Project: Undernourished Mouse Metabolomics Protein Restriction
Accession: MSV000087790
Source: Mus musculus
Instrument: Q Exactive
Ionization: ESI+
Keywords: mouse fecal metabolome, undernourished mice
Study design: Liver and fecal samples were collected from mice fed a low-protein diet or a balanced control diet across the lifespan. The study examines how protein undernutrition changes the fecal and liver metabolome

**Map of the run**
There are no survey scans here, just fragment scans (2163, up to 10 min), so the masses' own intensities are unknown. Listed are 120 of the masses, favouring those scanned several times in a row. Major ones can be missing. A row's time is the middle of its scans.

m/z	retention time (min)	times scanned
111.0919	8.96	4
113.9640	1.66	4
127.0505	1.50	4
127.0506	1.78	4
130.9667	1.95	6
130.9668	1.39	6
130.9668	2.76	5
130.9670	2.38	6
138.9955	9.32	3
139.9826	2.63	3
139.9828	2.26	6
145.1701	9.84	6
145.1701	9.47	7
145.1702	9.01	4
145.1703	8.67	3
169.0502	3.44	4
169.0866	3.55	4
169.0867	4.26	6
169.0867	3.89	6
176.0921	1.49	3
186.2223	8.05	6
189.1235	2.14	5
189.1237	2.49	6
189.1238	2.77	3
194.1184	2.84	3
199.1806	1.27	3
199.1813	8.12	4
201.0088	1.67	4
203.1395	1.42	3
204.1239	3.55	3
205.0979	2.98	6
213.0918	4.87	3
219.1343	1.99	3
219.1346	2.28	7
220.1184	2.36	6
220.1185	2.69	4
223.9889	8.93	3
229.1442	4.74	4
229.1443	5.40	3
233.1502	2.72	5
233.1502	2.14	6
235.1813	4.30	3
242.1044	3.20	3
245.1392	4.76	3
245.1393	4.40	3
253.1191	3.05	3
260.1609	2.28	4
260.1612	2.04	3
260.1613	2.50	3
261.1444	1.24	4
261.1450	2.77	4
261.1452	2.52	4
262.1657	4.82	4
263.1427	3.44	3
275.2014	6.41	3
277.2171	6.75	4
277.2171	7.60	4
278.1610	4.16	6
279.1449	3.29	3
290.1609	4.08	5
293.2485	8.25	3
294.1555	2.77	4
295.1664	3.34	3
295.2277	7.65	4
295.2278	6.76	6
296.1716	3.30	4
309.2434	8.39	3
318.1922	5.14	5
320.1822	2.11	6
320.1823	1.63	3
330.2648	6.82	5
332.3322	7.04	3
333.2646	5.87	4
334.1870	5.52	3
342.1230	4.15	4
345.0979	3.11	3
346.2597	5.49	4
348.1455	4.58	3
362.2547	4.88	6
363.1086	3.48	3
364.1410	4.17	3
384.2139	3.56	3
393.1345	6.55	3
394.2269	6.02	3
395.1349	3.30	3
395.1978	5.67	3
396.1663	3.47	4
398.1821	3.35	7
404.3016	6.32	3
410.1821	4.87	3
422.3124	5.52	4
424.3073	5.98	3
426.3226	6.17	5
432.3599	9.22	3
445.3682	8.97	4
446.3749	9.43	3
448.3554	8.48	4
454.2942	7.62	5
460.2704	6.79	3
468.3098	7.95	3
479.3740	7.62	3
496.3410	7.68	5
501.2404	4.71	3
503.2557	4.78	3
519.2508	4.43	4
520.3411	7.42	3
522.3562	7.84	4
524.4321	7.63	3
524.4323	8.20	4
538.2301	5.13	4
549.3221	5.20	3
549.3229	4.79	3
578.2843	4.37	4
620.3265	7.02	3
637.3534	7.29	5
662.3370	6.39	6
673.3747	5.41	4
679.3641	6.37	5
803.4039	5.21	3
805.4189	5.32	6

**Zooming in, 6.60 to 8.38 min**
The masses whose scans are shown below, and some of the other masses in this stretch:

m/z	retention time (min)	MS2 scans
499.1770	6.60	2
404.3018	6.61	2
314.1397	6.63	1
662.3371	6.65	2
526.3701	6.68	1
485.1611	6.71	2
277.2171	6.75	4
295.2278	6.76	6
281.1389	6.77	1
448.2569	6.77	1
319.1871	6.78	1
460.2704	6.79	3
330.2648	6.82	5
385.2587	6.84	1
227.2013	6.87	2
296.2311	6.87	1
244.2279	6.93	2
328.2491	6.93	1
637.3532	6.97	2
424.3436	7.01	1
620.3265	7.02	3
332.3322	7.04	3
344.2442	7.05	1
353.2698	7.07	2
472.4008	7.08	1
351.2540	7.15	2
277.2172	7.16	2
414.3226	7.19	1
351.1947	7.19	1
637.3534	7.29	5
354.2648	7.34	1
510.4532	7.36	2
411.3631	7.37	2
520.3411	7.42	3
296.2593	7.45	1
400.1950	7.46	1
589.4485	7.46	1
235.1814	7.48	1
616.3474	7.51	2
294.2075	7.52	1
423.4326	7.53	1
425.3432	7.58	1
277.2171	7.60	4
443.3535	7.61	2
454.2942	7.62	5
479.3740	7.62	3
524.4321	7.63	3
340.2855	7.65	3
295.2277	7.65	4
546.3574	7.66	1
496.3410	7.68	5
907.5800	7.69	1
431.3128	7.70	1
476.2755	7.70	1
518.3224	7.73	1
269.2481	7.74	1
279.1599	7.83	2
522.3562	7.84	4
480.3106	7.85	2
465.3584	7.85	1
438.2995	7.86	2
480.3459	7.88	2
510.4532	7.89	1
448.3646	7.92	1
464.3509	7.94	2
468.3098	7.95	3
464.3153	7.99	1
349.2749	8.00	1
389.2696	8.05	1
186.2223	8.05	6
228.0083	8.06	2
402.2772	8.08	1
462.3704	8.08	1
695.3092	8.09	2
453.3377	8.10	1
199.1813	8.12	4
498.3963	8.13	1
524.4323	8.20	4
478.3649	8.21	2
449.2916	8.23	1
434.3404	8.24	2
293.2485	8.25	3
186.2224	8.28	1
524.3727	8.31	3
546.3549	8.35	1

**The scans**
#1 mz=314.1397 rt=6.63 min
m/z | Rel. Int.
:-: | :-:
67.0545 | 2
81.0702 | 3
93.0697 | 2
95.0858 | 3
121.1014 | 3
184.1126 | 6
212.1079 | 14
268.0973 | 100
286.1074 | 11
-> Mass differences fit C2H4 to 286.1074, C2H6O to 268.0973. Assigned ions: 268.0973 C16H14NO3+, 212.1079 C14H14NO+. Tentatively Coumarin 314, CCOC(=O)c1cc2cc3c4c(c2oc1=O)CCCN4CCC3 (C18H19NO4, [M+H]+). Class: Coumarins and derivatives.
Chance of each structure for C18H19NO4 [M+H]+:
  Coumarin 314, CCOC(=O)c1cc2cc3c4c(c2oc1=O)CCCN4CCC3: 0.52
  other: 0.48

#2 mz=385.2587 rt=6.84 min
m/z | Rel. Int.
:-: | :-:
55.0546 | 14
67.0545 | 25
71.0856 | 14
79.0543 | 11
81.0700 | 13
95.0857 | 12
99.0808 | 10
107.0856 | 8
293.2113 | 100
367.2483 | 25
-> Mass differences fit H2O to 367.2483. Fragment formulas: 367.2483 C21H35O5+, 293.2113 C18H29O3+, 71.0856 C5H11+, 67.0545 C5H7+. Tentatively the lipid MG 18:3;O2 (C21H36O6, [M+H]+).

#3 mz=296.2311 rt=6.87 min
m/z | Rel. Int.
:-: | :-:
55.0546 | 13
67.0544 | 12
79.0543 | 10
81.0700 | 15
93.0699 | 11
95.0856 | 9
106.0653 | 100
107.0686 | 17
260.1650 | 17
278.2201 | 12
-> Mass differences fit H2O to 278.2201. Composition C18H31O3+; not identified further. The selected precursor is its M+1 isotope peak.

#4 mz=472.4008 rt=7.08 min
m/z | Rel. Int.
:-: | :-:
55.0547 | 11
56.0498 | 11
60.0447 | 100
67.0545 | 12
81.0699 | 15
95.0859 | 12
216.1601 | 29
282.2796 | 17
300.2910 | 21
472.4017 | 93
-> Tentative composition C27H54NO5+. This scan alone may not settle the call.

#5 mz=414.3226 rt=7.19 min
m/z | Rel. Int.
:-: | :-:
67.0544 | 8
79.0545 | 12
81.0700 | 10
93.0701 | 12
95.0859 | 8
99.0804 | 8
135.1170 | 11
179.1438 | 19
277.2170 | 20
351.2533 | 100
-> Assigned ions: 351.2533 C21H35O4+, 179.1438 C12H19O+, 93.0701 C7H9+. Ion C23H44NO5+, likely [M+NH4]+ of C23H40O5; structure open.

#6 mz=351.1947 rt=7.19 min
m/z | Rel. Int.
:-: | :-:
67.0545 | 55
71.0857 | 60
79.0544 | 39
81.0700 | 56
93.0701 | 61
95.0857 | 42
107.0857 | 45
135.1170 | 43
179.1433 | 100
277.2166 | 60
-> Low-mass fragments fit 107.0857 C8H11+, 93.0701 C7H9+, 81.0700 C6H9+, 71.0857 C5H11+, 67.0545 C5H7+. Ranked ion formulas (unconfirmed): C21H28NaO3+, score 0.34; C16H32O6P+, score 0.15. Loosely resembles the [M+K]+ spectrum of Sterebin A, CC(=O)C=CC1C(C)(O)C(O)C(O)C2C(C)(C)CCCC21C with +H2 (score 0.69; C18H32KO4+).

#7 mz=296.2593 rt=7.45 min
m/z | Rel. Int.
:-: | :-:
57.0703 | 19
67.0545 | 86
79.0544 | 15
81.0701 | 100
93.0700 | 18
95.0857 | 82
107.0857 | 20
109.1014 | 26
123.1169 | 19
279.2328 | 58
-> Composition C18H34NO2+; not identified further.

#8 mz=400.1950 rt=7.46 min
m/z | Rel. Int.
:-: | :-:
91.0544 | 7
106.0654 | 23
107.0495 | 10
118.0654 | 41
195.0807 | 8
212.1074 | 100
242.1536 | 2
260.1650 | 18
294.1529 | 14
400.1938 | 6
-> Best formula C23H29NO3S as [M+H]+; not identified further.

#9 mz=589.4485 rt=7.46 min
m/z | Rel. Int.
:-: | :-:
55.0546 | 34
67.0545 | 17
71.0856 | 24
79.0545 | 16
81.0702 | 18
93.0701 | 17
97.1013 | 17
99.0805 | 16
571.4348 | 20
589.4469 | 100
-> Composition C36H61O6+; not identified further.

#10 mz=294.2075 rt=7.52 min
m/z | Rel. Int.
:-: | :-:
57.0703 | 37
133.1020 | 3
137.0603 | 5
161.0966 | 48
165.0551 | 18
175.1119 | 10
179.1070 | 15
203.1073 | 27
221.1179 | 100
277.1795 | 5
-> Composition C17H28NO3+; not identified further. Class: Benzene and substituted derivatives.

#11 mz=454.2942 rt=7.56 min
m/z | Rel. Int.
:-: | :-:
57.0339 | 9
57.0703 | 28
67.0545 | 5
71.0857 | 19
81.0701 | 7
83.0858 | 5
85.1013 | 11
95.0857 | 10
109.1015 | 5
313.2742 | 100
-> Assigned product ions: 313.2742 C19H37O3+, 71.0857 C5H11+, 57.0703 C4H9+. Lipid: LPE 16:0 (C21H44NO7P, [M+H]+).

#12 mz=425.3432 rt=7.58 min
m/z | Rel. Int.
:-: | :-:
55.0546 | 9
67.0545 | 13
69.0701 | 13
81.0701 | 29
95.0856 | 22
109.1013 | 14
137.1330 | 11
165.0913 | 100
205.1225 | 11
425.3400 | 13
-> Fragments: 165.0913 C10H13O2+, 81.0701 C6H9+. Composition C29H45O2+; not identified further. Class: Prenol lipids.

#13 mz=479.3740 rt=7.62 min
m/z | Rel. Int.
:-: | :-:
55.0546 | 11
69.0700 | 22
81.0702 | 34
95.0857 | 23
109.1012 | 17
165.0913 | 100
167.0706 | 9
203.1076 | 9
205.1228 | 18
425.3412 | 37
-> Peaks explained: 425.3412 C29H45O2+, 165.0913 C10H13O2+. Composition C29H51O5+; not identified further.

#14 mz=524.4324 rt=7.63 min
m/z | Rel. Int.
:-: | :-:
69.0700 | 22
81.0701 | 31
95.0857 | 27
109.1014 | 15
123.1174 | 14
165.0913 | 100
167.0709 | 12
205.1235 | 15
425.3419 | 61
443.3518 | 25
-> Tentative composition C31H58NO5+.

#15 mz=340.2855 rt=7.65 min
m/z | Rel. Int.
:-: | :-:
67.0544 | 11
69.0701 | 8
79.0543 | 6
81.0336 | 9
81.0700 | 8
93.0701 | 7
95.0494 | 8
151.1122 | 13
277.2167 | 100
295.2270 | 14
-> Composition C20H38NO3+; not identified further.

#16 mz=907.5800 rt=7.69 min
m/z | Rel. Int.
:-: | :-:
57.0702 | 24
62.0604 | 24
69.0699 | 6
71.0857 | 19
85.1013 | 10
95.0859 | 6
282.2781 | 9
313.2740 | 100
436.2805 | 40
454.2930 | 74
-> Appears at about the same time as scan 11, and the two masses fit one molecule, C21H44NO7P, as [M+H]+ there and [2M+H]+ here. So this ion is probably C42H89N2O14P2+.

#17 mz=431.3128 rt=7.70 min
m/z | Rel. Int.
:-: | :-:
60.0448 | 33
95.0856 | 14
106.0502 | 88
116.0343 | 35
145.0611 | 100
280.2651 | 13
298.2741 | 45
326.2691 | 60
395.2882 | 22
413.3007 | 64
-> Composition C22H43N2O6+; not identified further.

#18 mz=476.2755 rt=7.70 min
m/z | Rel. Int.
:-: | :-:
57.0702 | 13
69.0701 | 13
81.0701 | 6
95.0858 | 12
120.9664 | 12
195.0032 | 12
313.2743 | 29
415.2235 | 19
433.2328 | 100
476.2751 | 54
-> Comes out with scan 11, and together they fit one molecule, C21H44NO7P, as [M+H]+ there and [M+Na]+ here. C21H44NO7P, seen as [M+Na]+: LPE 16:0.

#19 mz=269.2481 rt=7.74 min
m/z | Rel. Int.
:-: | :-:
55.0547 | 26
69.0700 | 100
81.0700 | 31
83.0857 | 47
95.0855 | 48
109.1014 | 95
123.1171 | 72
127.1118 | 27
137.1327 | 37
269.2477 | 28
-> Assigned product ions: 123.1171 C9H15+, 109.1014 C8H13+, 95.0855 C7H11+, 69.0700 C5H9+. Ion C17H33O2+, likely [M+H]+ of C17H32O2; structure open.
Chance of each structure for C17H32O2 [M+H]+:
  CC(O)CC1C(C)(O)CCC2C(C)(C)CCCC21C: 0.16
  other: 0.84

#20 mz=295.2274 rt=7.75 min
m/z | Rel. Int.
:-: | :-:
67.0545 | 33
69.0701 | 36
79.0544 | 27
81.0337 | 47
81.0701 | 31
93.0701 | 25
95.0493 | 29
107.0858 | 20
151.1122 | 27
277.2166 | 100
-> Assigned ions: 277.2166 C18H29O2+, 81.0337 C5H5O+, 69.0701 C5H9+. Composition C18H31O3+; not identified further. Class: Fatty Acyls.

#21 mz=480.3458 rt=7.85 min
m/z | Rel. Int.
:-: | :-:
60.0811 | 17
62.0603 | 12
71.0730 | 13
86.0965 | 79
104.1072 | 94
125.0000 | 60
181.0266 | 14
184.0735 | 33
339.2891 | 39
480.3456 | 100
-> Ion C24H51NO6P+, likely [M+H]+ of C24H50NO6P; structure open. Class: Glycerophospholipids.

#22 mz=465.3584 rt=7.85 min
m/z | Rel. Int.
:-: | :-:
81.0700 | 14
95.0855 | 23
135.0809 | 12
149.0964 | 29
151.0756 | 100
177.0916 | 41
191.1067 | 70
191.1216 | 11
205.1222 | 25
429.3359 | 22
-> Ion C28H49O5+, likely [M+H]+ of C28H48O5; structure open. Class: Prenol lipids.
Chance of each structure for C28H48O5 [M+H]+:
  Cc1c(O)cc2c(c1C)OC(C)(CCCC(C)CCCC(C)(O)CCC(O)C(C)(C)O)CC2 (in silico): 0.13
  Cc1cc(O)c(C)c(CCC(C)(O)CCCC(C)CCCC(C)CCCC(C)C(=O)O)c1O (in silico): 0.03
  other: 0.84

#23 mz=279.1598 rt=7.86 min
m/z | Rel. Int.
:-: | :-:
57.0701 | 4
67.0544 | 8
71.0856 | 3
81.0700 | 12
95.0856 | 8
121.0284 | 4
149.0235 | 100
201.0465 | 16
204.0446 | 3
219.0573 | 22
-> Fragments: 149.0235 C8H5O3+, 81.0700 C6H9+. Formula C16H22O4, ion [M+H]+. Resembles Dibutyl phthalate (CCCCOC(=O)c1ccccc1C(=O)OCCCC) but not peak for peak; possibly an isomer. Belongs to Benzenoids / Benzene and substituted derivatives.

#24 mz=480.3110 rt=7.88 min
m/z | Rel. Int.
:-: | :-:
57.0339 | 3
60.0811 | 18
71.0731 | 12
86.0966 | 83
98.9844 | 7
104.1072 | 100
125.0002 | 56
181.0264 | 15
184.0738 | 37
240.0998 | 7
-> Assigned ions: 125.0002 C2H6O4P+, 104.1072 C5H14NO+, 86.0966 C5H12N+. Level 3: LPC 15:1 | C23H46NO7P | [M+H]+.

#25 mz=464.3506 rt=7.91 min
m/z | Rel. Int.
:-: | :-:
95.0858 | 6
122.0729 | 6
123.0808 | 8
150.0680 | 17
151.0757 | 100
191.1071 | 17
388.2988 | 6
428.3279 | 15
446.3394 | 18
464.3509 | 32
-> Composition C24H51NO5P+; not identified further. Another ion of the same compound would help confirm this.

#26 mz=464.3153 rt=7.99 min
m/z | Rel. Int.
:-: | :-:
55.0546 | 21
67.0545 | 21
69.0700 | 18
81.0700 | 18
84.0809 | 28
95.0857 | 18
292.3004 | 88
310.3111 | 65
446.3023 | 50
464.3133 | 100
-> Ion C23H47NO6P+, likely [M+H]+ of C23H46NO6P; structure open. Class: Glycerophospholipids.
Chance of each structure for C23H46NO6P [M+H]+:
  CCCCCC=CCC=CCCCCCCCCNCCOP(=O)(O)OCC(O)CO (in silico): 0.13
  other: 0.87

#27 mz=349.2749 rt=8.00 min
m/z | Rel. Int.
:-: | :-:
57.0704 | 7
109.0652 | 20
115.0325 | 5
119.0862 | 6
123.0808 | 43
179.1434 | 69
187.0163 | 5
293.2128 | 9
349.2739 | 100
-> Fragment formulas: 293.2128 C18H29O3+, 179.1434 C12H19O+, 123.0808 C8H11O+, 119.0862 C9H11+, 109.0652 C7H9O+, 57.0704 C4H9+. Composition C22H37O3+; not identified further.

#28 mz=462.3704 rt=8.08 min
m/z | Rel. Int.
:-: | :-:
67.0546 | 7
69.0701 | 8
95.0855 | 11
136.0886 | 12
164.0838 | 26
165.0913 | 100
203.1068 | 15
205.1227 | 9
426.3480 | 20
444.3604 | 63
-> Fragment formulas: 444.3604 C27H46N3O2+, 165.0913 C10H13O2+. Best formula C27H47N3O3 as [M+H]+; not identified further.

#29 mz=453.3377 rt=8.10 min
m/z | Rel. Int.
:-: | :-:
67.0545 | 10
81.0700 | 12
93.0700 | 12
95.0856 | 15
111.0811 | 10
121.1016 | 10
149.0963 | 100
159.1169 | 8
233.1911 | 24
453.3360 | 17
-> Composition C30H45O3+; not identified further.

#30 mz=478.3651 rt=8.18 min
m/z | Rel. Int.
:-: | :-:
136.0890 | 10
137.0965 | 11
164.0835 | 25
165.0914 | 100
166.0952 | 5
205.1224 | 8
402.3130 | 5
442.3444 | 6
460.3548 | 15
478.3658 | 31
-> Level 4: C27H47N3O4 | [M+H]+.

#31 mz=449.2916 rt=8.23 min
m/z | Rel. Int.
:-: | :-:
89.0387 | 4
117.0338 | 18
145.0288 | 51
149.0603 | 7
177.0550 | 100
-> Ion C26H41O6+, likely [M+H]+ of C26H40O6; structure open. Class: Cinnamic acids and derivatives.
Chance of each structure for C26H40O6 [M+H]+:
  16-feruloyloxypalmitic acid, COc1cc(C=CC(=O)OCCCCCCCCCCCCCCCC(=O)O)ccc1O: 0.48
  COC(=O)CCCCCCCCCCCCCCOC(=O)C=Cc1ccc(O)c(OC)c1 (in silico): 0.03
  other: 0.49

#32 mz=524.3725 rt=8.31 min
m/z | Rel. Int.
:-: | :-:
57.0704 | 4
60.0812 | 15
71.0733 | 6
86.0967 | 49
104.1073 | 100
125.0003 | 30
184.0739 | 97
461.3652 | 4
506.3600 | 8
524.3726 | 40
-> LPC 18:0, C26H54NO7P, [M+H]+; lysophosphatidylcholine by its class-specific fragments.

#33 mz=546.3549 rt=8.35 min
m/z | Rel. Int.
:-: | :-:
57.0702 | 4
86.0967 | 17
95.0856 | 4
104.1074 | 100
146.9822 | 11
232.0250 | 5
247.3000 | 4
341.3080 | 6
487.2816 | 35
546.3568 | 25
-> Appears at about the same time as scan 32, and together they fit one molecule, C26H54NO7P, as [M+H]+ there and [M+Na]+ here. The precursor loses C3H9N (trimethylamine) to 487.2816. Diagnostic: 104.1074 choline. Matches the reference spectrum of LPC 18:0: C26H54NO7P, ion [M+Na]+. Class: lysophosphatidylcholine.

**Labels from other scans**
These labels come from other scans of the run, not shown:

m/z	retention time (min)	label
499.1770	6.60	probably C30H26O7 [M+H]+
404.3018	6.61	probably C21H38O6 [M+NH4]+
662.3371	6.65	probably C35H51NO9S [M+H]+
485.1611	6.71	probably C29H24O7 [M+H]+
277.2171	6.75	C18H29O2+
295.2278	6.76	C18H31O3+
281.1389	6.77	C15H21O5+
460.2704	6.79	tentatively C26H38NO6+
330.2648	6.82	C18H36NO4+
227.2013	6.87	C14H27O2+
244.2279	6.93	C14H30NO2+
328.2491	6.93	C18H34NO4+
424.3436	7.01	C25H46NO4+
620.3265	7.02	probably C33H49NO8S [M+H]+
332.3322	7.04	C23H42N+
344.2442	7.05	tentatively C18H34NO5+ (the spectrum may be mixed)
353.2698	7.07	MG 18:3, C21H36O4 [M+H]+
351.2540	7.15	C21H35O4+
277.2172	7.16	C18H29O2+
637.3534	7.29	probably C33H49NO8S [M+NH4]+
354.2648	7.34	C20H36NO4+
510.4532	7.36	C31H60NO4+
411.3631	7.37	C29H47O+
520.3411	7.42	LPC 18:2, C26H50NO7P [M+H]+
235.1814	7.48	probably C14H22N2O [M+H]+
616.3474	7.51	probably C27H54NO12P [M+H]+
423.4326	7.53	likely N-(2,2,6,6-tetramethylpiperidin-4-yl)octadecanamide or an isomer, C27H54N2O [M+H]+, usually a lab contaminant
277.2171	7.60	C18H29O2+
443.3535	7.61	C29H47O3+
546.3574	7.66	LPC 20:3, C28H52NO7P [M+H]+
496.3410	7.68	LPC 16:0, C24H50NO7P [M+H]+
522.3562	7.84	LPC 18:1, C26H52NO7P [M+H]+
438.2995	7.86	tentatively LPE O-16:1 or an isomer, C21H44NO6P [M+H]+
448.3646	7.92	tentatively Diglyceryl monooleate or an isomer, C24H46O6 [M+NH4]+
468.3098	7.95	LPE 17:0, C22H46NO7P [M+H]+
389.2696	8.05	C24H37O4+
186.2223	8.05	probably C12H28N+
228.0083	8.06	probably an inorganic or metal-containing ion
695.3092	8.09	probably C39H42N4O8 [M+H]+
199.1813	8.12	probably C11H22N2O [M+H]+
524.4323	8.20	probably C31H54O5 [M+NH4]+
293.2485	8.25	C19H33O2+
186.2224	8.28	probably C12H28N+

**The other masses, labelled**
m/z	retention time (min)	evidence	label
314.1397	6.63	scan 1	tentatively Coumarin 314, C18H19NO4 [M+H]+, usually a lab contaminant
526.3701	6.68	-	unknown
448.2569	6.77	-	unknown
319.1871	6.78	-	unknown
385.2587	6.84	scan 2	tentatively MG 18:3;O2, C21H36O6 [M+H]+
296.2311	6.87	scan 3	perhaps an isotope peak of C18H31O3+
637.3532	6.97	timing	probably [M+NH4]+ of the molecule that gives 620.3265 (C33H49NO8S)
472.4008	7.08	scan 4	tentatively C27H54NO5+
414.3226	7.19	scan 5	probably C23H40O5 [M+NH4]+
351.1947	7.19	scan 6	unknown
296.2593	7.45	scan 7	C18H34NO2+
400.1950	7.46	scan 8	probably C23H29NO3S [M+H]+
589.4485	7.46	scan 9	C36H61O6+
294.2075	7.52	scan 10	C17H28NO3+
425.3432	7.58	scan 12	C29H45O2+
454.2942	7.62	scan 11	LPE 16:0, C21H44NO7P [M+H]+
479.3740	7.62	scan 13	C29H51O5+
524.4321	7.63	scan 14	tentatively C31H58NO5+
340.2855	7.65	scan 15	C20H38NO3+
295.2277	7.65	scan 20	C18H31O3+
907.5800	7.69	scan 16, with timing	probably [2M+H]+ of the molecule that gives 454.2942 (LPE 16:0)
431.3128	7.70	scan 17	C22H43N2O6+
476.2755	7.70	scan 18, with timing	probably [M+Na]+ of the molecule that gives 454.2942 (LPE 16:0)
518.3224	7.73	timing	probably [M+Na]+ of the molecule that gives 496.3410 (LPC 16:0)
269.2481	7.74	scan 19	probably C17H32O2 [M+H]+
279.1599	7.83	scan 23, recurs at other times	tentatively Dibutyl phthalate or an isomer, C16H22O4 [M+H]+, usually a lab contaminant (perhaps background, or a peak's tail)
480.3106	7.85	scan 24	LPC 15:1, C23H46NO7P [M+H]+
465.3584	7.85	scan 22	probably C28H48O5 [M+H]+
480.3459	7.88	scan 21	probably C24H50NO6P [M+H]+
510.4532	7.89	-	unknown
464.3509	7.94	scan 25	probably C24H51NO5P+
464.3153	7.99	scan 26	probably C23H46NO6P [M+H]+
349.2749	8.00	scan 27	C22H37O3+
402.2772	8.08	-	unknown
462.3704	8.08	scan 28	probably C27H47N3O3 [M+H]+
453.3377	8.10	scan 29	C30H45O3+
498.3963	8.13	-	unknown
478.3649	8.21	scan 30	probably C27H47N3O4 [M+H]+
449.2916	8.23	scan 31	probably C26H40O6 [M+H]+
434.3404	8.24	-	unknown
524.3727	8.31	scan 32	LPC 18:0, C26H54NO7P [M+H]+
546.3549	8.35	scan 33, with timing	probably [M+Na]+ of the molecule that gives 524.3727 (LPC 18:0)

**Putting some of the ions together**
- At 7.02 min, 2 masses probably come from one molecule, C33H49NO8S: 620.3265 [M+H]+ and 637.3532 [M+NH4]+.
- At 7.62 min, 3 masses probably come from one molecule, LPE 16:0 (C21H44NO7P): 454.2942 [M+H]+, 476.2755 [M+Na]+ and 907.5800 [2M+H]+.
- At 7.68 min, 2 masses probably come from one molecule, LPC 16:0 (C24H50NO7P): 496.3410 [M+H]+ and 518.3224 [M+Na]+.
- At 8.31 min, 2 masses probably come from one molecule, LPC 18:0 (C26H54NO7P): 524.3727 [M+H]+ and 546.3549 [M+Na]+.